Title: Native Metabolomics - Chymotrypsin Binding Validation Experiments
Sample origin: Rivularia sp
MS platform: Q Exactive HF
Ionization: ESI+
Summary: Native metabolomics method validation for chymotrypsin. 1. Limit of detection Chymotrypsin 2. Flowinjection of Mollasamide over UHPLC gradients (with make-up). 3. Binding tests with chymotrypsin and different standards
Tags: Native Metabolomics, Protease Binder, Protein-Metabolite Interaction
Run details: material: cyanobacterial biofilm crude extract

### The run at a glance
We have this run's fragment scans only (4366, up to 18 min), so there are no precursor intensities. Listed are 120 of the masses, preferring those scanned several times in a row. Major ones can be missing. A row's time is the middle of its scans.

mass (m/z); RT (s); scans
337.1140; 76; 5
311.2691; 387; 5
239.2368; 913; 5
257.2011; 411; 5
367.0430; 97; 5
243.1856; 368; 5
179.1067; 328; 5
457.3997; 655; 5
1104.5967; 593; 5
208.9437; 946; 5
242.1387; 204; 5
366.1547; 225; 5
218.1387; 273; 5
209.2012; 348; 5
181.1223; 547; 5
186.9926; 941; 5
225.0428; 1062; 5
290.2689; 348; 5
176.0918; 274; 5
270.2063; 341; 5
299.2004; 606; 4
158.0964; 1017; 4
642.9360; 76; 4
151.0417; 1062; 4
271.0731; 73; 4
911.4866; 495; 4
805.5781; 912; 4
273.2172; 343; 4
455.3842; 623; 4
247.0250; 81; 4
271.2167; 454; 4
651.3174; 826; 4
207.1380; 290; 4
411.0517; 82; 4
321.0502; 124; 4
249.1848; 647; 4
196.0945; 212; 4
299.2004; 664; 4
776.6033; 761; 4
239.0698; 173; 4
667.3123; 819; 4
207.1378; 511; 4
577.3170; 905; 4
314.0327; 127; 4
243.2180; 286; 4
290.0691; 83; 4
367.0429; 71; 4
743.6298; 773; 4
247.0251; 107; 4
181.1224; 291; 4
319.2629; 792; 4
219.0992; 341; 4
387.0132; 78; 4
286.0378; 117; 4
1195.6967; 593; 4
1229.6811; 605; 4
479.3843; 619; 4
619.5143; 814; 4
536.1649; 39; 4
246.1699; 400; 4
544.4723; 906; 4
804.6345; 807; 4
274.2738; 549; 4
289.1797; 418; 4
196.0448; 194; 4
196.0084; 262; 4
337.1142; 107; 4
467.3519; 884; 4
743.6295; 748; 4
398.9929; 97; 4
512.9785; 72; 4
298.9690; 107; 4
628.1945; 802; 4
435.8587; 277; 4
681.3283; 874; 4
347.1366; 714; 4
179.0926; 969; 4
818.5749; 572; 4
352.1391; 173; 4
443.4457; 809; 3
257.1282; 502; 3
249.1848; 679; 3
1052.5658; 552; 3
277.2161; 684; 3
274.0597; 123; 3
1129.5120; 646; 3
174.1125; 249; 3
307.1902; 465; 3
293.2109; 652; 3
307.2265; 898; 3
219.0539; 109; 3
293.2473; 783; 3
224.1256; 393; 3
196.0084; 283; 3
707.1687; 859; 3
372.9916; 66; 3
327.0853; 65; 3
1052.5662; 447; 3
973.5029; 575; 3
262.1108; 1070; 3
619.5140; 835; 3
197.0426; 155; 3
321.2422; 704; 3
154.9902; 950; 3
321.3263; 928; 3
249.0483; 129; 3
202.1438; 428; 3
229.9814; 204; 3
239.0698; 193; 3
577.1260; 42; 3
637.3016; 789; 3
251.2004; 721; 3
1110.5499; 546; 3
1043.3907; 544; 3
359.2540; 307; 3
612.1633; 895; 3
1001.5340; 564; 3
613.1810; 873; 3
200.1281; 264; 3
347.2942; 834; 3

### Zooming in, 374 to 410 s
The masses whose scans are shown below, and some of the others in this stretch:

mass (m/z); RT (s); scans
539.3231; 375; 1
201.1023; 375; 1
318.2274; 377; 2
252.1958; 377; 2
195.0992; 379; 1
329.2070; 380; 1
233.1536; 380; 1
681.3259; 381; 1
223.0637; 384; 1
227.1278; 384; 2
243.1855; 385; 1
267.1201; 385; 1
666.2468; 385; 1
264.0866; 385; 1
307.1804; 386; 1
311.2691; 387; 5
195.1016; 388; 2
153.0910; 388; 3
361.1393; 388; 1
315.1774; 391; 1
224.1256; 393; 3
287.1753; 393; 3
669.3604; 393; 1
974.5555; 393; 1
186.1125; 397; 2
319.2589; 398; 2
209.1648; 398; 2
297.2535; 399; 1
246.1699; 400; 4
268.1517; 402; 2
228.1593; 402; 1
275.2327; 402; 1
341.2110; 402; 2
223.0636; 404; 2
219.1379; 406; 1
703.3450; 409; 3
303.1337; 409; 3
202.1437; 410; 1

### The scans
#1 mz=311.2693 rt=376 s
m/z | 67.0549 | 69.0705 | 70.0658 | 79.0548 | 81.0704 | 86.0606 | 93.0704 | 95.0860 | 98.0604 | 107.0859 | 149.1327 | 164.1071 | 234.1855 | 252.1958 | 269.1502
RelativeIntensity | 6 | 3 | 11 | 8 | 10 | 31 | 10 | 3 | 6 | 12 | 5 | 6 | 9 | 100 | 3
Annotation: The ion is C18H35N2O2+. (p = 0.99).
Annotated peaks: 67.0549: C5H7+ | 70.0658: C4H8N+ | 79.0548: C6H7+ | 81.0704: C6H9+ | 86.0606: C4H8NO+ | 93.0704: C7H9+ | 98.0604: C5H8NO+ | 107.0859: C8H11+ | 149.1327: C11H17+ loss of C7H18N2O2 | 164.1071: C10H14NO+ | 234.1855: C15H24NO+ | 252.1958: C15H26NO2+ loss of C3H9N

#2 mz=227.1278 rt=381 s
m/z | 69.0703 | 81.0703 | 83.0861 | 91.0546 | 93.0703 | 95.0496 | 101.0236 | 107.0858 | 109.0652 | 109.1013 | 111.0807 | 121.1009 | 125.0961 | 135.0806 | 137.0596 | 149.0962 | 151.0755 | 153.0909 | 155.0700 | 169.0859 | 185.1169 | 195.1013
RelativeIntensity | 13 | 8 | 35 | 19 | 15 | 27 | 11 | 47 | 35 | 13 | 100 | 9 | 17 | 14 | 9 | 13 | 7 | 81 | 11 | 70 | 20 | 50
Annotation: C12H19O4+; most likely C12H18O4 as [M+H]+. No structure assigned. (p = 0.95). Class: Keto acids and derivatives.
Annotated peaks: 69.0703: C5H9+ loss of C7H10O4 | 81.0703: C6H9+ loss of C6H10O4 | 83.0861: C6H11+ loss of C6H8O4 | 91.0546: C7H7+ loss of C5H12O4 | 93.0703: C7H9+ loss of C5H10O4 | 95.0496: C6H7O+ loss of C6H12O3 | 101.0236: C4H5O3+ loss of C8H14O | 107.0858: C8H11+ loss of C4H8O4 | 109.0652: C7H9O+ loss of C5H10O3 | 109.1013: C8H13+ loss of C4H6O4 | 111.0807: C7H11O+ loss of C5H8O3 | 121.1009: C9H13+ loss of C3H6O4 | 125.0961: C8H13O+ loss of C4H6O3 | 135.0806: C9H11O+ loss of C3H8O3 | 137.0596: C8H9O2+ loss of C4H10O2 | 149.0962: C10H13O+ loss of C2H6O3 | 151.0755: C9H11O2+ loss of C3H8O2 | 153.0909: C9H13O2+ loss of C3H6O2 | 155.0700: C8H11O3+ loss of C4H8O | 169.0859: C9H13O3+ loss of C3H6O | 185.1169: C10H17O3+ loss of C2H2O | 195.1013: C11H15O3+ loss of CH4O

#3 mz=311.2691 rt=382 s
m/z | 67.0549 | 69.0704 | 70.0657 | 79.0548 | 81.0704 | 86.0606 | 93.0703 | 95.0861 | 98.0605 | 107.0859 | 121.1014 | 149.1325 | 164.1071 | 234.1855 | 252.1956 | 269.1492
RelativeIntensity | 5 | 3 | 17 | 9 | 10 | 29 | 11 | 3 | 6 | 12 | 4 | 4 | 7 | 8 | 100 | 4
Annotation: The ion is C18H35N2O2+. (p = 0.99).
Annotated peaks: 67.0549: C5H7+ | 70.0657: C4H8N+ | 79.0548: C6H7+ | 81.0704: C6H9+ | 86.0606: C4H8NO+ | 93.0703: C7H9+ | 98.0605: C5H8NO+ | 107.0859: C8H11+ | 149.1325: C11H17+ loss of C7H18N2O2 | 164.1071: C10H14NO+ | 234.1855: C15H24NO+ | 252.1956: C15H26NO2+ loss of C3H9N

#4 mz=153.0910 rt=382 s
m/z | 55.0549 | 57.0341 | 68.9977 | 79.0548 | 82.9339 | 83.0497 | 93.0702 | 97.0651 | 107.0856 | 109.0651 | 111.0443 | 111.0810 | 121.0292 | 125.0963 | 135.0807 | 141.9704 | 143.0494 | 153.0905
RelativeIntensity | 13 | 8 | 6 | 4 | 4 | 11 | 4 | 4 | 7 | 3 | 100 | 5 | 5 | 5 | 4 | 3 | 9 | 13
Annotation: The ion is C9H13O2+. (p = 1.00).
Annotated peaks: 55.0549: C4H7+ loss of C5H6O2 | 57.0341: C3H5O+ loss of C6H8O | 68.9977: C3HO2+ loss of C6H12 | 79.0548: C6H7+ loss of C3H6O2 | 83.0497: C5H7O+ loss of C4H6O | 93.0702: C7H9+ loss of C2H4O2 | 107.0856: C8H11+ loss of CH2O2 | 111.0443: C6H7O2+ loss of C3H6 | 111.0810: C7H11O+ loss of C2H2O | 125.0963: C8H13O+ loss of CO | 153.0905: C9H13O2+ (precursor)

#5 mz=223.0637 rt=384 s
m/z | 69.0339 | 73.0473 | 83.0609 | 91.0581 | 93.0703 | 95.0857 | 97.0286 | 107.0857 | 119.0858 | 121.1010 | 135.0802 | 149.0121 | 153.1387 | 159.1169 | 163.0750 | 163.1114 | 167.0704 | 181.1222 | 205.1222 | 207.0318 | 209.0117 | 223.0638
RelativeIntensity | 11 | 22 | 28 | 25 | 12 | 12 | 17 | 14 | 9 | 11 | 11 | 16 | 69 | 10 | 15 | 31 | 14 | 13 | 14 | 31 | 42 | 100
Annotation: By mass alone: 119.0858 C9H11+, 107.0857 C8H11+, 95.0857 C7H11+, 93.0703 C7H9+, 83.0609 C4H7N2+, 69.0339 C4H5O+. No confident formula. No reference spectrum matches.

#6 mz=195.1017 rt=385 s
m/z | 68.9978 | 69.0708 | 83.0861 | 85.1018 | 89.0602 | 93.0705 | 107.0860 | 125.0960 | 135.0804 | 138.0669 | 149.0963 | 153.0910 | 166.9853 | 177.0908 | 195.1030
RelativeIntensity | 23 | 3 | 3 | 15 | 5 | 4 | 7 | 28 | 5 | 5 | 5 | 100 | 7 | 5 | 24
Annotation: The ion is C11H15O3+. (p = 1.00).
Annotated peaks: 68.9978: C3HO2+ loss of C8H14O | 107.0860: C8H11+ loss of C3H4O3 | 125.0960: C8H13O+ loss of C3H2O2 | 135.0804: C9H11O+ loss of C2H4O2 | 149.0963: C10H13O+ loss of CH2O2 | 153.0910: C9H13O2+ loss of C2H2O | 177.0908: C11H13O2+ loss of H2O | 195.1030: C11H15O3+ (precursor)

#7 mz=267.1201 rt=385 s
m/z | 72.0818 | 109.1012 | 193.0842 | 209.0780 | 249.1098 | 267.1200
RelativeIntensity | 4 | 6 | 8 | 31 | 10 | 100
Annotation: Ion formula probably C12H20NaO5+. (p = 0.53).
Annotated peaks: 109.1012: C8H13+ loss of C4H7NaO5 | 193.0842: C9H14NaO3+ loss of C3H6O2 | 209.0780: C9H14NaO4+ loss of C3H6O | 249.1098: C12H18NaO4+ loss of H2O | 267.1200: C12H20NaO5+ (precursor)

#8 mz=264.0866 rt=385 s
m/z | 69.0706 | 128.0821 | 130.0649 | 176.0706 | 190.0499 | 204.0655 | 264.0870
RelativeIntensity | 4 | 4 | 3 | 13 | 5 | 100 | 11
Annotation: C13H14NO5+; most likely C13H13NO5 as [M+H]+. No structure assigned. (p = 0.72).
Annotated peaks: 176.0706: C10H10NO2+ loss of C3H4O3 | 190.0499: C10H8NO3+ loss of C3H6O2 | 204.0655: C11H10NO3+ loss of C2H4O2 | 264.0870: C13H14NO5+ (precursor)
Ranked candidates for C13H13NO5 [M+H]+: 0.08 (5-methoxy-1-methyl-4,7-dioxoindol-3-yl)methyl acetate, COC1=CC(=O)c2c(c(COC(C)=O)cn2C)C1=O | 0.05 (5-methoxy-1-methyl-4,7-dioxoindol-2-yl)methyl acetate, COC1=CC(=O)c2c(cc(COC(C)=O)n2C)C1=O | 0.87 not listed

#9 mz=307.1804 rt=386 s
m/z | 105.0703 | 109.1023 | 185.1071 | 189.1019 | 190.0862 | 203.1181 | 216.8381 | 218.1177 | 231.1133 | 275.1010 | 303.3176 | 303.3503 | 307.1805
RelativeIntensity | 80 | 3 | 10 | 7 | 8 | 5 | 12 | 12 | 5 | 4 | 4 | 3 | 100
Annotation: Ion formula probably C20H23N2O+. (p = 0.88).
Annotated peaks: 105.0703: C8H9+ | 185.1071: C12H13N2+ loss of C8H10O | 189.1019: C11H13N2O+ loss of C9H10 | 203.1181: C12H15N2O+ loss of C8H8 | 307.1805: C20H23N2O+ (precursor)

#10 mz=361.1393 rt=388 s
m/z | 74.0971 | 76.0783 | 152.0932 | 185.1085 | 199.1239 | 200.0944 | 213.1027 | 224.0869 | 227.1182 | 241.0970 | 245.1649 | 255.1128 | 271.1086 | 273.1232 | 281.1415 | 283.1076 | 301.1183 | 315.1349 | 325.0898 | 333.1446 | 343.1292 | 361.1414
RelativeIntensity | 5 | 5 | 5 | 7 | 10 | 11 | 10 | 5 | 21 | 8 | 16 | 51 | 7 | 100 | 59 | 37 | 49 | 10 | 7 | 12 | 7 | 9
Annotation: C18H21N2O6+; most likely C18H20N2O6 as [M+H]+. No structure assigned. (p = 0.93).
Annotated peaks: 74.0971: C4H12N+ | 185.1085: C12H13N2+ loss of C6H8O6 | 199.1239: C13H15N2+ loss of C5H6O6 | 200.0944: C12H12N2O+• | 213.1027: C13H13N2O+ loss of C5H8O5 | 227.1182: C14H15N2O+ loss of C4H6O5 | 241.0970: C14H13N2O2+ loss of C4H8O4 | 245.1649: C15H21N2O+ loss of C3O5 | 255.1128: C15H15N2O2+ loss of C3H6O4 | 271.1086: C15H15N2O3+ loss of C3H6O3 | 273.1232: C15H17N2O3+ loss of C3H4O3 | 283.1076: C16H15N2O3+ loss of C2H6O3 | 301.1183: C16H17N2O4+ loss of C2H4O2 | 315.1349: C17H19N2O4+ loss of CH2O2 | 333.1446: C17H21N2O5+ loss of CO | 343.1292: C18H19N2O5+ loss of H2O | 361.1414: C18H21N2O6+ (precursor)
Ranked candidates for C18H20N2O6 [M+H]+: 0.09 CC1=C(CCC(=O)O)C(=Cc2[nH]c(C=O)c(C)c2CCC(=O)O)NC1=O (in silico) | 0.03 Cc1c(-c2[nH]c(C=O)c(CCC(=O)O)c2C)[nH]c(C=O)c1CCC(=O)O (in silico) | 0.03 Cc1c(C=O)[nH]c(-c2[nH]c(C=O)c(C)c2CCC(=O)O)c1CCC(=O)O (in silico) | 0.85 not listed

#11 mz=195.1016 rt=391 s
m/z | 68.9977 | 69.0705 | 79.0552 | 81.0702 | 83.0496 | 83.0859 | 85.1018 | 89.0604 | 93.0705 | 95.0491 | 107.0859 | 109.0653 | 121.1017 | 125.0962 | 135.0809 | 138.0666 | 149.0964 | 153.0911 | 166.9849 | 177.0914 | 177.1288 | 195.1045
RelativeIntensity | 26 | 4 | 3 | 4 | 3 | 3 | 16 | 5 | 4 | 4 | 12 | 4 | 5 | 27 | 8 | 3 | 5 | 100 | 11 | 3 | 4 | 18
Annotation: The ion is C11H15O3+. (p = 1.00).
Annotated peaks: 68.9977: C3HO2+ loss of C8H14O | 95.0491: C6H7O+ loss of C5H8O2 | 107.0859: C8H11+ loss of C3H4O3 | 121.1017: C9H13+ loss of C2H2O3 | 125.0962: C8H13O+ loss of C3H2O2 | 135.0809: C9H11O+ loss of C2H4O2 | 149.0964: C10H13O+ loss of CH2O2 | 153.0911: C9H13O2+ loss of C2H2O

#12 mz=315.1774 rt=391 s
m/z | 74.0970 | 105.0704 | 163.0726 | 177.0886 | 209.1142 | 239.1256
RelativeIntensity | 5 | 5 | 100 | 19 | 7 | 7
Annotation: By mass alone: 74.0970 C4H12N+. No confident formula. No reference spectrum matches.

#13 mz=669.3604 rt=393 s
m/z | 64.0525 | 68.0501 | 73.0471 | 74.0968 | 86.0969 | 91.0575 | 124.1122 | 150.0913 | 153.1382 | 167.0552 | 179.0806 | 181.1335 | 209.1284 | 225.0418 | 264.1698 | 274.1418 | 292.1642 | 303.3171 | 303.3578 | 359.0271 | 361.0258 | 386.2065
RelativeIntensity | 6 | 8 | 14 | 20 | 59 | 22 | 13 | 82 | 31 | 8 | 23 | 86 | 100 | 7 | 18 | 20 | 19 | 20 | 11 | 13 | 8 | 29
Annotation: By mass alone: 150.0913 C9H12NO+, 124.1122 C8H14N+, 86.0969 C5H12N+, 74.0968 C4H12N+, 68.0501 C4H6N+. No confident formula. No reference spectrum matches.

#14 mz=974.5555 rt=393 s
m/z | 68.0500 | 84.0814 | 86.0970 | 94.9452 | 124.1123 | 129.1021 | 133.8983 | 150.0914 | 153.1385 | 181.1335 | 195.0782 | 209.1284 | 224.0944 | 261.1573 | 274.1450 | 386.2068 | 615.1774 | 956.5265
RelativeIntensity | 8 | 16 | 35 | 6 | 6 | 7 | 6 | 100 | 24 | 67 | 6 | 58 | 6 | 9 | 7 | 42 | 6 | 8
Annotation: By mass alone: 150.0914 C9H12NO+, 124.1123 C8H14N+, 86.0970 C5H12N+, 84.0814 C5H10N+, 68.0500 C4H6N+. No confident formula. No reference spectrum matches.

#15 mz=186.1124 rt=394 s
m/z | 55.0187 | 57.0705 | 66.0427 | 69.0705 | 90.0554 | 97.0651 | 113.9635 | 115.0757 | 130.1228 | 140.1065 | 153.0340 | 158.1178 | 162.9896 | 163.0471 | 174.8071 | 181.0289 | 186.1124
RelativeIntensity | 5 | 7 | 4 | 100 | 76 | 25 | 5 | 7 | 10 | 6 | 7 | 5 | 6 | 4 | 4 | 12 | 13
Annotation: The ion is C9H16NO3+. (p = 1.00). Class: Carboxylic acids and derivatives.
Annotated peaks: 55.0187: C3H3O+ loss of C6H13NO2 | 57.0705: C4H9+ loss of C5H7NO3 | 69.0705: C5H9+ loss of C4H7NO3 | 90.0554: C3H8NO2+ loss of C6H8O | 97.0651: C6H9O+ loss of C3H7NO2 | 115.0757: C6H11O2+ loss of C3H5NO | 130.1228: C7H16NO+ loss of C2O2 | 140.1065: C8H14NO+ loss of CH2O2 | 158.1178: C8H16NO2+ loss of CO | 186.1124: C9H16NO3+ (precursor)

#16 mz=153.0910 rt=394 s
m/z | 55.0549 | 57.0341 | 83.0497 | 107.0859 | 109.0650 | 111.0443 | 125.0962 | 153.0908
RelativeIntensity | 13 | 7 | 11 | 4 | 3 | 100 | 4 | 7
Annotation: The ion is C9H13O2+. (p = 1.00).
Annotated peaks: 55.0549: C4H7+ loss of C5H6O2 | 57.0341: C3H5O+ loss of C6H8O | 83.0497: C5H7O+ loss of C4H6O | 107.0859: C8H11+ loss of CH2O2 | 111.0443: C6H7O2+ loss of C3H6 | 125.0962: C8H13O+ loss of CO | 153.0908: C9H13O2+ (precursor)

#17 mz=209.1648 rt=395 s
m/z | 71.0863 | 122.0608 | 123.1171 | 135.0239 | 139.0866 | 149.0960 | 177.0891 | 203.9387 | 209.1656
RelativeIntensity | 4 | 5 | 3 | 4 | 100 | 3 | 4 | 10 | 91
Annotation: C12H21N2O+; most likely C12H20N2O as [M+H]+. No structure assigned. (p = 0.81).
Annotated peaks: 71.0863: C5H11+ loss of C7H10N2O | 122.0608: C7H8NO+ loss of C5H13N | 139.0866: C7H11N2O+ loss of C5H10 | 209.1656: C12H21N2O+ (precursor)

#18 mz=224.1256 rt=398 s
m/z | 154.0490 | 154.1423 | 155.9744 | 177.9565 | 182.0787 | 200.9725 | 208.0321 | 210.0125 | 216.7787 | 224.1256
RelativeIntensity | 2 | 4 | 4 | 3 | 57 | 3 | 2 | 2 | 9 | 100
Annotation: C10H19NNaO3+; most likely C10H19NO3 as [M+Na]+. No structure assigned. (p = 0.72). Class: Carboxylic acids and derivatives.
Annotated peaks: 182.0787: C7H13NNaO3+ loss of C3H6 | 224.1256: C10H19NNaO3+ (precursor)

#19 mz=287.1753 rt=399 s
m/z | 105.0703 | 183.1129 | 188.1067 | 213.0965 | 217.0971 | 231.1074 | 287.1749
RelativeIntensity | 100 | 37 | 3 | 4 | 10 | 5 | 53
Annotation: The ion is C17H23N2O2+. (p = 0.99).
Annotated peaks: 105.0703: C8H9+ loss of C9H14N2O2 | 183.1129: C9H15N2O2+ loss of C8H8 | 217.0971: C12H13N2O2+ loss of C5H10 | 287.1749: C17H23N2O2+ (precursor)

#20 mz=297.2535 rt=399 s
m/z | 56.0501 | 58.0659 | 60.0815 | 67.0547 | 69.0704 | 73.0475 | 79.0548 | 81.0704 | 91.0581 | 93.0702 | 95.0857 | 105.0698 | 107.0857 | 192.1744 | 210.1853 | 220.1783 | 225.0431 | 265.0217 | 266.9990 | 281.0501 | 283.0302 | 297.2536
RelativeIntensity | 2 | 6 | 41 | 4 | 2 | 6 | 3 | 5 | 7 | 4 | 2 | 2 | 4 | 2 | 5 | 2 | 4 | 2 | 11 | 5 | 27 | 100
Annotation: By mass alone: 107.0857 C8H11+, 93.0702 C7H9+, 81.0704 C6H9+, 79.0548 C6H7+, 69.0704 C5H9+, 67.0547 C5H7+. No confident formula. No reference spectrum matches.

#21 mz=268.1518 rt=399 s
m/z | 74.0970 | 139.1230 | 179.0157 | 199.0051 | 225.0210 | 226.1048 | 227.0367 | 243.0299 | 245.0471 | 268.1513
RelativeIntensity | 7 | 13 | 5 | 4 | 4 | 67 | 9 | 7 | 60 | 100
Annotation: The ion is C12H23NNaO4+. This ion alone may not settle the call.

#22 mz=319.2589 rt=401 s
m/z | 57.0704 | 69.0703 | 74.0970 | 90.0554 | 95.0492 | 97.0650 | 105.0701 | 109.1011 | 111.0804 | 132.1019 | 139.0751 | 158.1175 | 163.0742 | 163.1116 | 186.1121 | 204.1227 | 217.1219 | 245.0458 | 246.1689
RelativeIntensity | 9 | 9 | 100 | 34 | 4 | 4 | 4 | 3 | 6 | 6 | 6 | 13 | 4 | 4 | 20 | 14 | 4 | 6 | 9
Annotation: By mass alone: 158.1175 C8H16NO2+, 132.1019 C6H14NO2+, 111.0804 C7H11O+, 90.0554 C3H8NO2+, 74.0970 C4H12N+, 69.0703 C5H9+, 57.0704 C4H9+. Tentative formulas, best first: C16H35N2O4+, score 0.42. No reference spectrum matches.

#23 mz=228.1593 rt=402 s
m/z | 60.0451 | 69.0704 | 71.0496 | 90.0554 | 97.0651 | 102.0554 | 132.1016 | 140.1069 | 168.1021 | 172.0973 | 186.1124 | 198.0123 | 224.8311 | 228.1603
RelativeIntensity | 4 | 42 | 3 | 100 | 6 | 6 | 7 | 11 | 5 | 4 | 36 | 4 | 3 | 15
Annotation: A weak lead: FA 9:1 amide of alanine, C12H21NO3, [M+H]+. (p = 0.58).
Annotated peaks: 60.0451: C2H6NO+ loss of C10H16O2 | 69.0704: C5H9+ loss of C7H13NO3 | 90.0554: C3H8NO2+ loss of C9H14O | 97.0651: C6H9O+ loss of C6H13NO2 | 102.0554: C4H8NO2+ loss of C8H14O | 132.1016: C6H14NO2+ loss of C6H8O | 140.1069: C8H14NO+ loss of C4H8O2 | 168.1021: C9H14NO2+ loss of C3H8O | 172.0973: C8H14NO3+ loss of C4H8 | 186.1124: C9H16NO3+ loss of C3H6 | 228.1603: C12H22NO3+ (precursor)

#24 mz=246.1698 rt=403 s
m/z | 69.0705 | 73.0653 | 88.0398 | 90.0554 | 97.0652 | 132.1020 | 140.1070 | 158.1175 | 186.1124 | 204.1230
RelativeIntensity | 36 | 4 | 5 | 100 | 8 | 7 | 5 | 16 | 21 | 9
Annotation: The ion is C12H24NO4+. (p = 1.00). Class: Carboxylic acids and derivatives.
Annotated peaks: 69.0705: C5H9+ loss of C7H15NO4 | 88.0398: C3H6NO2+ loss of C9H18O2 | 90.0554: C3H8NO2+ loss of C9H16O2 | 97.0652: C6H9O+ loss of C6H15NO3 | 132.1020: C6H14NO2+ loss of C6H10O2 | 140.1070: C8H14NO+ loss of C4H10O3 | 158.1175: C8H16NO2+ loss of C4H8O2 | 186.1124: C9H16NO3+ loss of C3H8O | 204.1230: C9H18NO4+ loss of C3H6

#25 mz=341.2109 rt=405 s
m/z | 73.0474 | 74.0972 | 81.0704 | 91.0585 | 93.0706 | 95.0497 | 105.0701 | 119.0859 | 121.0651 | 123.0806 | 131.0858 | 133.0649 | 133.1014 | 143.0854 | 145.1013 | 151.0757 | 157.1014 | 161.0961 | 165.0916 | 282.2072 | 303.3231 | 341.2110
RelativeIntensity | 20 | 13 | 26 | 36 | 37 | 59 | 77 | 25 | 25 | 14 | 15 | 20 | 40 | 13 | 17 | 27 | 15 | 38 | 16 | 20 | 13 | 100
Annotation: The ion is C22H29O3+. (p = 1.00).
Annotated peaks: 81.0704: C6H9+ | 93.0706: C7H9+ | 95.0497: C6H7O+ | 105.0701: C8H9+ | 119.0859: C9H11+ | 121.0651: C8H9O+ | 123.0806: C8H11O+ | 131.0858: C10H11+ | 133.0649: C9H9O+ | 133.1014: C10H13+ | 143.0854: C11H11+ loss of C11H18O3 | 145.1013: C11H13+ loss of C11H16O3 | 151.0757: C9H11O2+ loss of C13H18O | 157.1014: C12H13+ loss of C10H16O3 | 161.0961: C11H13O+ loss of C11H16O2 | 165.0916: C10H13O2+ loss of C12H16O | 341.2110: C22H29O3+ (precursor)

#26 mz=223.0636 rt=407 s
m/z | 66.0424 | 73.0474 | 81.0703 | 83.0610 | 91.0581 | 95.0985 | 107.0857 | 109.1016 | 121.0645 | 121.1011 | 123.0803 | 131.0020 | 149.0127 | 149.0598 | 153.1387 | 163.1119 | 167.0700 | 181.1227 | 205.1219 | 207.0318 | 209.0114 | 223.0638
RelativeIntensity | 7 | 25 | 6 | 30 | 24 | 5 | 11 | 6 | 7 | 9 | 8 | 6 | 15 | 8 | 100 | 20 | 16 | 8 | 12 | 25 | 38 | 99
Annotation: By mass alone: 107.0857 C8H11+, 83.0610 C4H7N2+, 81.0703 C6H9+. No confident formula. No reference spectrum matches.

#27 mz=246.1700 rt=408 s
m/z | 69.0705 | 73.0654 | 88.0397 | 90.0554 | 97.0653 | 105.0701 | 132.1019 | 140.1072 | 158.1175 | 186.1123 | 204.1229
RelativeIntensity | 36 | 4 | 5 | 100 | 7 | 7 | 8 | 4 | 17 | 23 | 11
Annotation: The ion is C12H24NO4+. (p = 1.00). Class: Carboxylic acids and derivatives.
Annotated peaks: 69.0705: C5H9+ loss of C7H15NO4 | 88.0397: C3H6NO2+ loss of C9H18O2 | 90.0554: C3H8NO2+ loss of C9H16O2 | 97.0653: C6H9O+ loss of C6H15NO3 | 105.0701: C8H9+ | 132.1019: C6H14NO2+ loss of C6H10O2 | 158.1175: C8H16NO2+ loss of C4H8O2 | 186.1123: C9H16NO3+ loss of C3H8O | 204.1229: C9H18NO4+ loss of C3H6

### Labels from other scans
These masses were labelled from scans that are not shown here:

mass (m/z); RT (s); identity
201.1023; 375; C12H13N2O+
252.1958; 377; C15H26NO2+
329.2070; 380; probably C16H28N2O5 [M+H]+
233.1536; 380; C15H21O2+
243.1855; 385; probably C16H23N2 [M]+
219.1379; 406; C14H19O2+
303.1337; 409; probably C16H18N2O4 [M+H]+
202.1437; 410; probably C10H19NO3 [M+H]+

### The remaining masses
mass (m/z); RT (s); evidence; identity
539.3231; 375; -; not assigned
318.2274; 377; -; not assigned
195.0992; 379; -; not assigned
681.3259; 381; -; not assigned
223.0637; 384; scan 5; not assigned
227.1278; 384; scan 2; probably C12H18O4 [M+H]+
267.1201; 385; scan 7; tentatively C12H20NaO5+
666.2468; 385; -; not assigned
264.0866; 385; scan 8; probably C13H13NO5 [M+H]+
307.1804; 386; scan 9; tentatively C20H23N2O+
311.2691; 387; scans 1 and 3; C18H35N2O2+
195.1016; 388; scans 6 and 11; C11H15O3+
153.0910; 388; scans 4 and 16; C9H13O2+
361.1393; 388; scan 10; probably C18H20N2O6 [M+H]+
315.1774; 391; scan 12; not assigned
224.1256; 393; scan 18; probably C10H19NO3 [M+Na]+
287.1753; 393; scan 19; C17H23N2O2+
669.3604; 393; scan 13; not assigned
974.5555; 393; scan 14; not assigned
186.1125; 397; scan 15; C9H16NO3+
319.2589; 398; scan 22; not assigned
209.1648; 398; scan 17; probably C12H20N2O [M+H]+
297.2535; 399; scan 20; not assigned
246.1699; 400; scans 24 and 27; C12H24NO4+
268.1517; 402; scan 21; probably C12H23NNaO4+
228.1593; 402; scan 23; tentatively FA 9:1 amide of alanine, C12H21NO3 [M+H]+
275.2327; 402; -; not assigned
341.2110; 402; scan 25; C22H29O3+
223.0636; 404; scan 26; not assigned
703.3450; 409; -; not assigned